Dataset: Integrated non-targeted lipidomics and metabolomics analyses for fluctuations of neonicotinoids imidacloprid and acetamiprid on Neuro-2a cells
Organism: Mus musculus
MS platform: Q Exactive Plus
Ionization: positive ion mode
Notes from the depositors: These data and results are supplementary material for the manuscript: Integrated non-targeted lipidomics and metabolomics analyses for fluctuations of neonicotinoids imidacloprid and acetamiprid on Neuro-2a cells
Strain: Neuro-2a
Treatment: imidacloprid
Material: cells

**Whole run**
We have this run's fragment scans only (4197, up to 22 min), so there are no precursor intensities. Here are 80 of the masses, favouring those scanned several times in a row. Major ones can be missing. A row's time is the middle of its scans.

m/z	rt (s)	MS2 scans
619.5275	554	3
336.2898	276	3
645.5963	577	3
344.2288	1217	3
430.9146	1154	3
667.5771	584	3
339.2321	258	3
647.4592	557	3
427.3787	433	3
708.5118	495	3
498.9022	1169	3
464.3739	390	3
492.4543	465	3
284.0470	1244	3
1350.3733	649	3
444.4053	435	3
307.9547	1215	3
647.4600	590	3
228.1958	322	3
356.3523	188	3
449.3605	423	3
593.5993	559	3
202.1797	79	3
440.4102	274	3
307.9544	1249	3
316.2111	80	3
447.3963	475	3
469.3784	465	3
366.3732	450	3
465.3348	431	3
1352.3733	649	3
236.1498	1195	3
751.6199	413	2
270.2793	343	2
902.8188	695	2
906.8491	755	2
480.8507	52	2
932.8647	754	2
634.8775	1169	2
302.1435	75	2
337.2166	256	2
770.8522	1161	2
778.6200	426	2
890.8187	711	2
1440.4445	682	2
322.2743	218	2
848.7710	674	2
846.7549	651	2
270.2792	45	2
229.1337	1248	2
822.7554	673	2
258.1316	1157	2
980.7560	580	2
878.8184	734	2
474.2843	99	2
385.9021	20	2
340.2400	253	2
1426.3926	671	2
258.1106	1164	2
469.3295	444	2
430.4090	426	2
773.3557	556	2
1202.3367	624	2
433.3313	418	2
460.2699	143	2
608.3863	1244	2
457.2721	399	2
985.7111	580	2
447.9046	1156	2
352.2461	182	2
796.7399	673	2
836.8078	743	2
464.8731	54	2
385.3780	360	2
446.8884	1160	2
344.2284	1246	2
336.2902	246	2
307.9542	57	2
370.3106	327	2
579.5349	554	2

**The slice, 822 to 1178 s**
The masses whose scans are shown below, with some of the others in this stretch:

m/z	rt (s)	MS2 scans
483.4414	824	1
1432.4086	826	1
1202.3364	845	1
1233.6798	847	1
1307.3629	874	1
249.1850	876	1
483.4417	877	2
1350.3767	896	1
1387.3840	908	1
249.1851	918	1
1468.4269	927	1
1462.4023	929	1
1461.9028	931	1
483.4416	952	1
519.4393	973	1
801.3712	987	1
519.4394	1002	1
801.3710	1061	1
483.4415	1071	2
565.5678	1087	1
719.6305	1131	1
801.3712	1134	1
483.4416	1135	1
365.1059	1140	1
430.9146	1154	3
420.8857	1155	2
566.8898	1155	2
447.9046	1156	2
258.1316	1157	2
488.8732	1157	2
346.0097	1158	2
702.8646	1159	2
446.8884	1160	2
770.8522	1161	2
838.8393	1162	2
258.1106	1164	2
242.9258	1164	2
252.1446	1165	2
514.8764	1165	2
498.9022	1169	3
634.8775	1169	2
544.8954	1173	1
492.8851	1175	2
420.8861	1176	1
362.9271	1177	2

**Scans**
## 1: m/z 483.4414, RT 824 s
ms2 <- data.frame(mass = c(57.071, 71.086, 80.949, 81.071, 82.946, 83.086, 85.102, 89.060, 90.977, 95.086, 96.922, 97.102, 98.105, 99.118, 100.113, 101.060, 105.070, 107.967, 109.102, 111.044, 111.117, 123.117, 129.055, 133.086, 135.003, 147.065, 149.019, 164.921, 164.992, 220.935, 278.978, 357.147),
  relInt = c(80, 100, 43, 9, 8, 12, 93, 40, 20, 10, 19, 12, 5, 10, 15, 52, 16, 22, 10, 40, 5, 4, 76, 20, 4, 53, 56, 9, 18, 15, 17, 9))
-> C30H59O4+; most likely C30H58O4 as [M+H]+. No structure assigned. Confidence 0.82. Class: Fatty Acyls.
Assigned peaks: 57.071 C4H9+; 71.086 C5H11+; 81.071 C6H9+; 83.086 C6H11+; 85.102 C6H13+; 95.086 C7H11+; 97.102 C7H13+; 99.118 C7H15+; 101.060 C5H9O2+; 105.070 C8H9+; 109.102 C8H13+; 111.044 C6H7O2+; 111.117 C8H15+; 129.055 C6H9O3+; 147.065 C6H11O4+
Ranked candidates for C30H58O4 [M+H]+: bis(10-methylundecyl) hexanedioate, CC(C)CCCCCCCCCOC(=O)CCCCC(=O)OCCCCCCCCCC(C)C, p=18%; didodecyl hexanedioate, CCCCCCCCCCCCOC(=O)CCCCC(=O)OCCCCCCCCCCCC, p=11%; other, p=71%

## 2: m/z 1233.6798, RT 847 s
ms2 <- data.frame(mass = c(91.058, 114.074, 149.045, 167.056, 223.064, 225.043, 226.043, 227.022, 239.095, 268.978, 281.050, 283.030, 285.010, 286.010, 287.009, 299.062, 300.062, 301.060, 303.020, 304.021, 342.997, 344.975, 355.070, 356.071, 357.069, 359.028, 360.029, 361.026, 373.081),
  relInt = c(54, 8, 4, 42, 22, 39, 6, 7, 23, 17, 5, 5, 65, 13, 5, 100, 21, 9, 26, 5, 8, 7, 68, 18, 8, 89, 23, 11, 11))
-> Likely siloxane background ion. Confidence 0.95.

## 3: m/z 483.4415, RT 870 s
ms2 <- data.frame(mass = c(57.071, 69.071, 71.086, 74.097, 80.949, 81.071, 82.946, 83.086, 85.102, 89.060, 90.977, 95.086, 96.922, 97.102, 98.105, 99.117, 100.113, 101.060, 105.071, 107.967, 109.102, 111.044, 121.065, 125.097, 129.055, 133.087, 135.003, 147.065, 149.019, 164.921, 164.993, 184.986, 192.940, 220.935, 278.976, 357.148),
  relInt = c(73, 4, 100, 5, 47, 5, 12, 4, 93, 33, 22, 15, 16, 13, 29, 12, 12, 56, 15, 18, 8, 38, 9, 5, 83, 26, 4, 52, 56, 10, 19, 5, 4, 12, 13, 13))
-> C30H59O4+; most likely C30H58O4 as [M+H]+. No structure assigned. Confidence 0.82.
Assigned peaks: 57.071 C4H9+; 69.071 C5H9+; 71.086 C5H11+; 81.071 C6H9+; 83.086 C6H11+; 85.102 C6H13+; 95.086 C7H11+; 97.102 C7H13+; 99.117 C7H15+; 101.060 C5H9O2+; 105.071 C8H9+; 109.102 C8H13+; 111.044 C6H7O2+; 121.065 C8H9O+; 125.097 C8H13O+; 129.055 C6H9O3+; 147.065 C6H11O4+
Ranked candidates for C30H58O4 [M+H]+: bis(10-methylundecyl) hexanedioate, CC(C)CCCCCCCCCOC(=O)CCCCC(=O)OCCCCCCCCCC(C)C, p=18%; didodecyl hexanedioate, CCCCCCCCCCCCOC(=O)CCCCC(=O)OCCCCCCCCCCCC, p=11%; other, p=71%

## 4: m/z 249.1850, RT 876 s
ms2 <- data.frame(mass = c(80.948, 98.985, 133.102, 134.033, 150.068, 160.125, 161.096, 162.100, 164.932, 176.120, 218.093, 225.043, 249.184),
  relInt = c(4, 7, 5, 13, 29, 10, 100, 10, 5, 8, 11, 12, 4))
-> C16H25O2+; most likely C16H24O2 as [M+H]+. No structure assigned. Confidence 0.83.
Assigned peaks: 133.102 C10H13+; 150.068 C9H10O2+•; 160.125 C12H16+•; 161.096 C11H13O+ (C5H12O lost); 249.184 C16H25O2+ (precursor)

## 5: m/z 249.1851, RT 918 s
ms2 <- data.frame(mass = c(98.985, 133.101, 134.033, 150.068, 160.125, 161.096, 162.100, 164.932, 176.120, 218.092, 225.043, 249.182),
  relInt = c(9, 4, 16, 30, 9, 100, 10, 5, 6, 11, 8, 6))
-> C16H25O2+; most likely C16H24O2 as [M+H]+. No structure assigned. Confidence 0.84.
Assigned peaks: 133.101 C10H13+; 150.068 C9H10O2+•; 161.096 C11H13O+ (C5H12O lost)

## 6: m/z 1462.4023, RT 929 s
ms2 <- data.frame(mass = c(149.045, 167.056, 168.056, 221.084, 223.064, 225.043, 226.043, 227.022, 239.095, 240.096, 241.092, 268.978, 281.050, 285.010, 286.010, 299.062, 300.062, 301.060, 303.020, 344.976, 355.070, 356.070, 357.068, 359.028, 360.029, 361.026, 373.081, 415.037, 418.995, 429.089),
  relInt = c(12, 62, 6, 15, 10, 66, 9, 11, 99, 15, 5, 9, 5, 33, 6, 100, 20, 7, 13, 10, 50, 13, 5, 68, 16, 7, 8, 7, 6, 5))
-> Likely siloxane background ion. Confidence 0.95.

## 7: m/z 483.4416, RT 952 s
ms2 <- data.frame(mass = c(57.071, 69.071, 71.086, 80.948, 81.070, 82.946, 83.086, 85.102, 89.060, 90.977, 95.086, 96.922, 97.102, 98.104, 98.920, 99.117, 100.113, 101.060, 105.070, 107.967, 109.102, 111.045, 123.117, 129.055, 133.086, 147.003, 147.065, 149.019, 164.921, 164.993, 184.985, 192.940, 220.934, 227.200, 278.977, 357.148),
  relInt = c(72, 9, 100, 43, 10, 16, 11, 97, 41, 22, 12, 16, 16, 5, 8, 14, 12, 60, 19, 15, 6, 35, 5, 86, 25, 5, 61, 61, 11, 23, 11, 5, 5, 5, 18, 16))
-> C30H59O4+; most likely C30H58O4 as [M+H]+. No structure assigned. Confidence 0.82. Class: Fatty Acyls.
Assigned peaks: 57.071 C4H9+; 69.071 C5H9+; 71.086 C5H11+; 81.070 C6H9+; 83.086 C6H11+; 85.102 C6H13+; 95.086 C7H11+; 97.102 C7H13+; 99.117 C7H15+; 101.060 C5H9O2+; 105.070 C8H9+; 109.102 C8H13+; 111.045 C6H7O2+; 129.055 C6H9O3+; 147.065 C6H11O4+
Ranked candidates for C30H58O4 [M+H]+: bis(10-methylundecyl) hexanedioate, CC(C)CCCCCCCCCOC(=O)CCCCC(=O)OCCCCCCCCCC(C)C, p=18%; didodecyl hexanedioate, CCCCCCCCCCCCOC(=O)CCCCC(=O)OCCCCCCCCCCCC, p=11%; other, p=71%

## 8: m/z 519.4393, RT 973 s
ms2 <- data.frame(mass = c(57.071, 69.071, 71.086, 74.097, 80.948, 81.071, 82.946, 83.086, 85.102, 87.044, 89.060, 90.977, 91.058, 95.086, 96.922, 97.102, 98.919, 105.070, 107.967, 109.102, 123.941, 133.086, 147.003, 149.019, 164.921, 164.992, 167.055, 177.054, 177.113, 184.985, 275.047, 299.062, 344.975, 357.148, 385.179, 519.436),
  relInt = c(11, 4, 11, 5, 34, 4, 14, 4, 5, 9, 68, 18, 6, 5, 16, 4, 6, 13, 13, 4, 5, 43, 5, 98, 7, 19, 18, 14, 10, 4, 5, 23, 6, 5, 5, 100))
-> By mass alone: 133.086 C6H13O3+, 105.070 C8H9+, 89.060 C4H9O2+, 87.044 C4H7O2+, 85.102 C6H13+, 74.097 C4H12N+, 71.086 C5H11+. Often a marker: 133.086 (polyethylene glycol unit), 89.060 (polyethylene glycol unit); isomers are possible.

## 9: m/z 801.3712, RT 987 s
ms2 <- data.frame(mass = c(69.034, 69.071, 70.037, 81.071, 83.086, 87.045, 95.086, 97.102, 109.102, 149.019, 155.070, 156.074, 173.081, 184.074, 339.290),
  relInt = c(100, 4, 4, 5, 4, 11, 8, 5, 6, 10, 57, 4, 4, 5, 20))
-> By mass alone: 109.102 C8H13+, 95.086 C7H11+, 87.045 C4H7O2+, 81.071 C6H9+, 69.034 C4H5O+.

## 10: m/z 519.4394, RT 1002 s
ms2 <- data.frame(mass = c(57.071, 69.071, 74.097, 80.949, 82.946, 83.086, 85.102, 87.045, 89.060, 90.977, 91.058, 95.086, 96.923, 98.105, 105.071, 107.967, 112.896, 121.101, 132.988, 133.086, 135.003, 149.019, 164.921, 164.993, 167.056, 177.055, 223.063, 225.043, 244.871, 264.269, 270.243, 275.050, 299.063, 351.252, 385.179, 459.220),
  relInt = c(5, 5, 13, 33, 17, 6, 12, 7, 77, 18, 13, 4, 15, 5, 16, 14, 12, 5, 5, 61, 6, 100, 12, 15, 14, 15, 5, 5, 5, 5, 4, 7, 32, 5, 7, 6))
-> By mass alone: 133.086 C6H13O3+, 105.071 C8H9+, 89.060 C4H9O2+, 87.045 C4H7O2+, 85.102 C6H13+, 83.086 C6H11+, 74.097 C4H12N+. Often a marker: 133.086 (polyethylene glycol unit), 89.060 (polyethylene glycol unit); isomers are possible.

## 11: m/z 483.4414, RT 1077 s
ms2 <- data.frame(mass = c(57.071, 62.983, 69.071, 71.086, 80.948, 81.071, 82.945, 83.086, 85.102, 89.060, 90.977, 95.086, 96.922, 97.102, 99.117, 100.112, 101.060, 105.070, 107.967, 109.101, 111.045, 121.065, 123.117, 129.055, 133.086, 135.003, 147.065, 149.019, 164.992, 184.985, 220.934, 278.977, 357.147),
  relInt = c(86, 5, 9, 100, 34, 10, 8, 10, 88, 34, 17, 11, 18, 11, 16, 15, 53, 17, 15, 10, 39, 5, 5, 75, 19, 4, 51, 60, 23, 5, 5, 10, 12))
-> C30H59O4+; most likely C30H58O4 as [M+H]+. No structure assigned. Confidence 0.82. Class: Fatty Acyls.
Assigned peaks: 57.071 C4H9+; 69.071 C5H9+; 71.086 C5H11+; 81.071 C6H9+; 83.086 C6H11+; 85.102 C6H13+; 95.086 C7H11+; 97.102 C7H13+; 99.117 C7H15+; 101.060 C5H9O2+; 105.070 C8H9+; 109.101 C8H13+; 111.045 C6H7O2+; 121.065 C8H9O+; 129.055 C6H9O3+; 147.065 C6H11O4+
Ranked candidates for C30H58O4 [M+H]+: bis(10-methylundecyl) hexanedioate, CC(C)CCCCCCCCCOC(=O)CCCCC(=O)OCCCCCCCCCC(C)C, p=18%; didodecyl hexanedioate, CCCCCCCCCCCCOC(=O)CCCCC(=O)OCCCCCCCCCCCC, p=11%; other, p=71%

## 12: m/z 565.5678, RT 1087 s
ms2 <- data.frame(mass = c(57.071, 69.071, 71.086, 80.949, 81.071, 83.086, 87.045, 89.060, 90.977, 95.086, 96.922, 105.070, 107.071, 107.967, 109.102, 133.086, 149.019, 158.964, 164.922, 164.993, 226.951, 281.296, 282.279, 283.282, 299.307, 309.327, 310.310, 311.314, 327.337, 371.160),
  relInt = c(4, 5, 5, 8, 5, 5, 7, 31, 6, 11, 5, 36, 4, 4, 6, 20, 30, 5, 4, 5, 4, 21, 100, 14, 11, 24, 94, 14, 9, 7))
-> [M+H]+ of C36H72N2O2; a weak lead is N-[2-(hexadecanoylamino)ethyl]octadecanamide, CCCCCCCCCCCCCCCCCC(=O)NCCNC(=O)CCCCCCCCCCCCCCC or something close to it. Confidence 0.68.
Assigned peaks: 57.071 C4H9+; 69.071 C5H9+; 71.086 C5H11+; 81.071 C6H9+; 83.086 C6H11+; 87.045 C4H7O2+; 95.086 C7H11+; 105.070 C8H9+; 109.102 C8H13+; 281.296 C18H37N2+; 282.279 C18H36NO+; 299.307 C18H39N2O+; 309.327 C20H41N2+; 310.310 C20H40NO+; 327.337 C20H43N2O+

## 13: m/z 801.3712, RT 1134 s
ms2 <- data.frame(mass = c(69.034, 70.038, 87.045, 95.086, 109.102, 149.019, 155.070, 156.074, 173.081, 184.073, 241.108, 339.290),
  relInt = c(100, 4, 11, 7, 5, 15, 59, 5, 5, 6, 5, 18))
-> By mass alone: 109.102 C8H13+, 95.086 C7H11+, 87.045 C4H7O2+, 69.034 C4H5O+.

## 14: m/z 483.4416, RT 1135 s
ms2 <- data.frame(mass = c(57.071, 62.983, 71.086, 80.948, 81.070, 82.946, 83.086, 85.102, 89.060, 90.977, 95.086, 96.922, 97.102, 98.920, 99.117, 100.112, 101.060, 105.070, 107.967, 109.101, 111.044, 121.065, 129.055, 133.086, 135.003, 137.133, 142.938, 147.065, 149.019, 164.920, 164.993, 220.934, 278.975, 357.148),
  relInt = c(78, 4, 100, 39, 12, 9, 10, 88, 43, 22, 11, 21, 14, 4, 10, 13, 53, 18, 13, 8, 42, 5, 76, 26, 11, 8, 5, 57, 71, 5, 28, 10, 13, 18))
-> C30H59O4+; most likely C30H58O4 as [M+H]+. No structure assigned. Confidence 0.82.
Assigned peaks: 57.071 C4H9+; 71.086 C5H11+; 81.070 C6H9+; 83.086 C6H11+; 85.102 C6H13+; 95.086 C7H11+; 97.102 C7H13+; 99.117 C7H15+; 101.060 C5H9O2+; 105.070 C8H9+; 109.101 C8H13+; 111.044 C6H7O2+; 121.065 C8H9O+; 129.055 C6H9O3+; 137.133 C10H17+; 147.065 C6H11O4+
Ranked candidates for C30H58O4 [M+H]+: bis(10-methylundecyl) hexanedioate, CC(C)CCCCCCCCCOC(=O)CCCCC(=O)OCCCCCCCCCC(C)C, p=18%; didodecyl hexanedioate, CCCCCCCCCCCCOC(=O)CCCCC(=O)OCCCCCCCCCCCC, p=11%; other, p=71%

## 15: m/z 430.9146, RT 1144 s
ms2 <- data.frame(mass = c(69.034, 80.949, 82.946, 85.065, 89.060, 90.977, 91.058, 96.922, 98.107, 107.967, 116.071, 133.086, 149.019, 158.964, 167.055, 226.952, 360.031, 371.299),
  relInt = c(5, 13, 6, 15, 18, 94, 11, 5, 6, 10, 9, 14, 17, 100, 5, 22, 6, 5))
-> By mass alone: 133.086 C6H13O3+, 116.071 C5H10NO2+, 89.060 C4H9O2+, 85.065 C5H9O+. Often a marker: 89.060 (polyethylene glycol unit); isomers are possible.

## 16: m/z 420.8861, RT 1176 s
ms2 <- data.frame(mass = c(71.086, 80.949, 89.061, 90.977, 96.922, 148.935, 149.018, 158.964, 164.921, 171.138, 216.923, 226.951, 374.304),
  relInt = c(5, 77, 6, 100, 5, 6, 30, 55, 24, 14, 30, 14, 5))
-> Likely inorganic or metal-containing ion. Confidence 0.80.

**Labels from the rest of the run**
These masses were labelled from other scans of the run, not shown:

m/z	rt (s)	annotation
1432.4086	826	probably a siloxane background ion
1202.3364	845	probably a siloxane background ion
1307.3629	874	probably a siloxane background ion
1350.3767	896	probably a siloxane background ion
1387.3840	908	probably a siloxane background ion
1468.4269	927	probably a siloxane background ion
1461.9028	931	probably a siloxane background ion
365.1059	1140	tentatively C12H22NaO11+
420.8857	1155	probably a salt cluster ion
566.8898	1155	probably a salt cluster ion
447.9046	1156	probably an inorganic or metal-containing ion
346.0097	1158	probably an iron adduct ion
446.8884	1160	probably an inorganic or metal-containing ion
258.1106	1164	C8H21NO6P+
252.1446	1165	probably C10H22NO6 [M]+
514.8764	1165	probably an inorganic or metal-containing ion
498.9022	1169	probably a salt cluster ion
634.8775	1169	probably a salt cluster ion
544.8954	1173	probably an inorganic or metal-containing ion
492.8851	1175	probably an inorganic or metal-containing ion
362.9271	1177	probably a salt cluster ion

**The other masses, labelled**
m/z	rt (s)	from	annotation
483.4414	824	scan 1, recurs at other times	probably C30H58O4 [M+H]+ (perhaps background, or a peak's tail)
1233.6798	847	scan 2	probably a siloxane background ion
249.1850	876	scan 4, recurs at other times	probably C16H24O2 [M+H]+ (perhaps background, or a peak's tail)
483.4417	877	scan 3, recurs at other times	probably C30H58O4 [M+H]+ (perhaps background, or a peak's tail)
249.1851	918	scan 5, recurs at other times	probably C16H24O2 [M+H]+ (perhaps background, or a peak's tail)
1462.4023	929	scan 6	probably a siloxane background ion
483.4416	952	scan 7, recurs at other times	probably C30H58O4 [M+H]+ (perhaps background, or a peak's tail)
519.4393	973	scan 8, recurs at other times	unlabelled (perhaps background, or a peak's tail)
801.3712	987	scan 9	unlabelled
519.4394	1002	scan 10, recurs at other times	unlabelled (perhaps background, or a peak's tail)
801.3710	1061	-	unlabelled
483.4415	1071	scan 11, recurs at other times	probably C30H58O4 [M+H]+ (perhaps background, or a peak's tail)
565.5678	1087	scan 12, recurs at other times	tentatively N-[2-(hexadecanoylamino)ethyl]octadecanamide or an isomer, C36H72N2O2 [M+H]+, usually a lab contaminant (perhaps background, or a peak's tail)
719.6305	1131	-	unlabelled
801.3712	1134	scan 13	unlabelled
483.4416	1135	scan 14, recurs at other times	probably C30H58O4 [M+H]+ (perhaps background, or a peak's tail)
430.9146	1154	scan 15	unlabelled
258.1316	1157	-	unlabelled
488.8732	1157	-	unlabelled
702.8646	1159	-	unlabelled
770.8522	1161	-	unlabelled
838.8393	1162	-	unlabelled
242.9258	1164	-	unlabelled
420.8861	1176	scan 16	probably an inorganic or metal-containing ion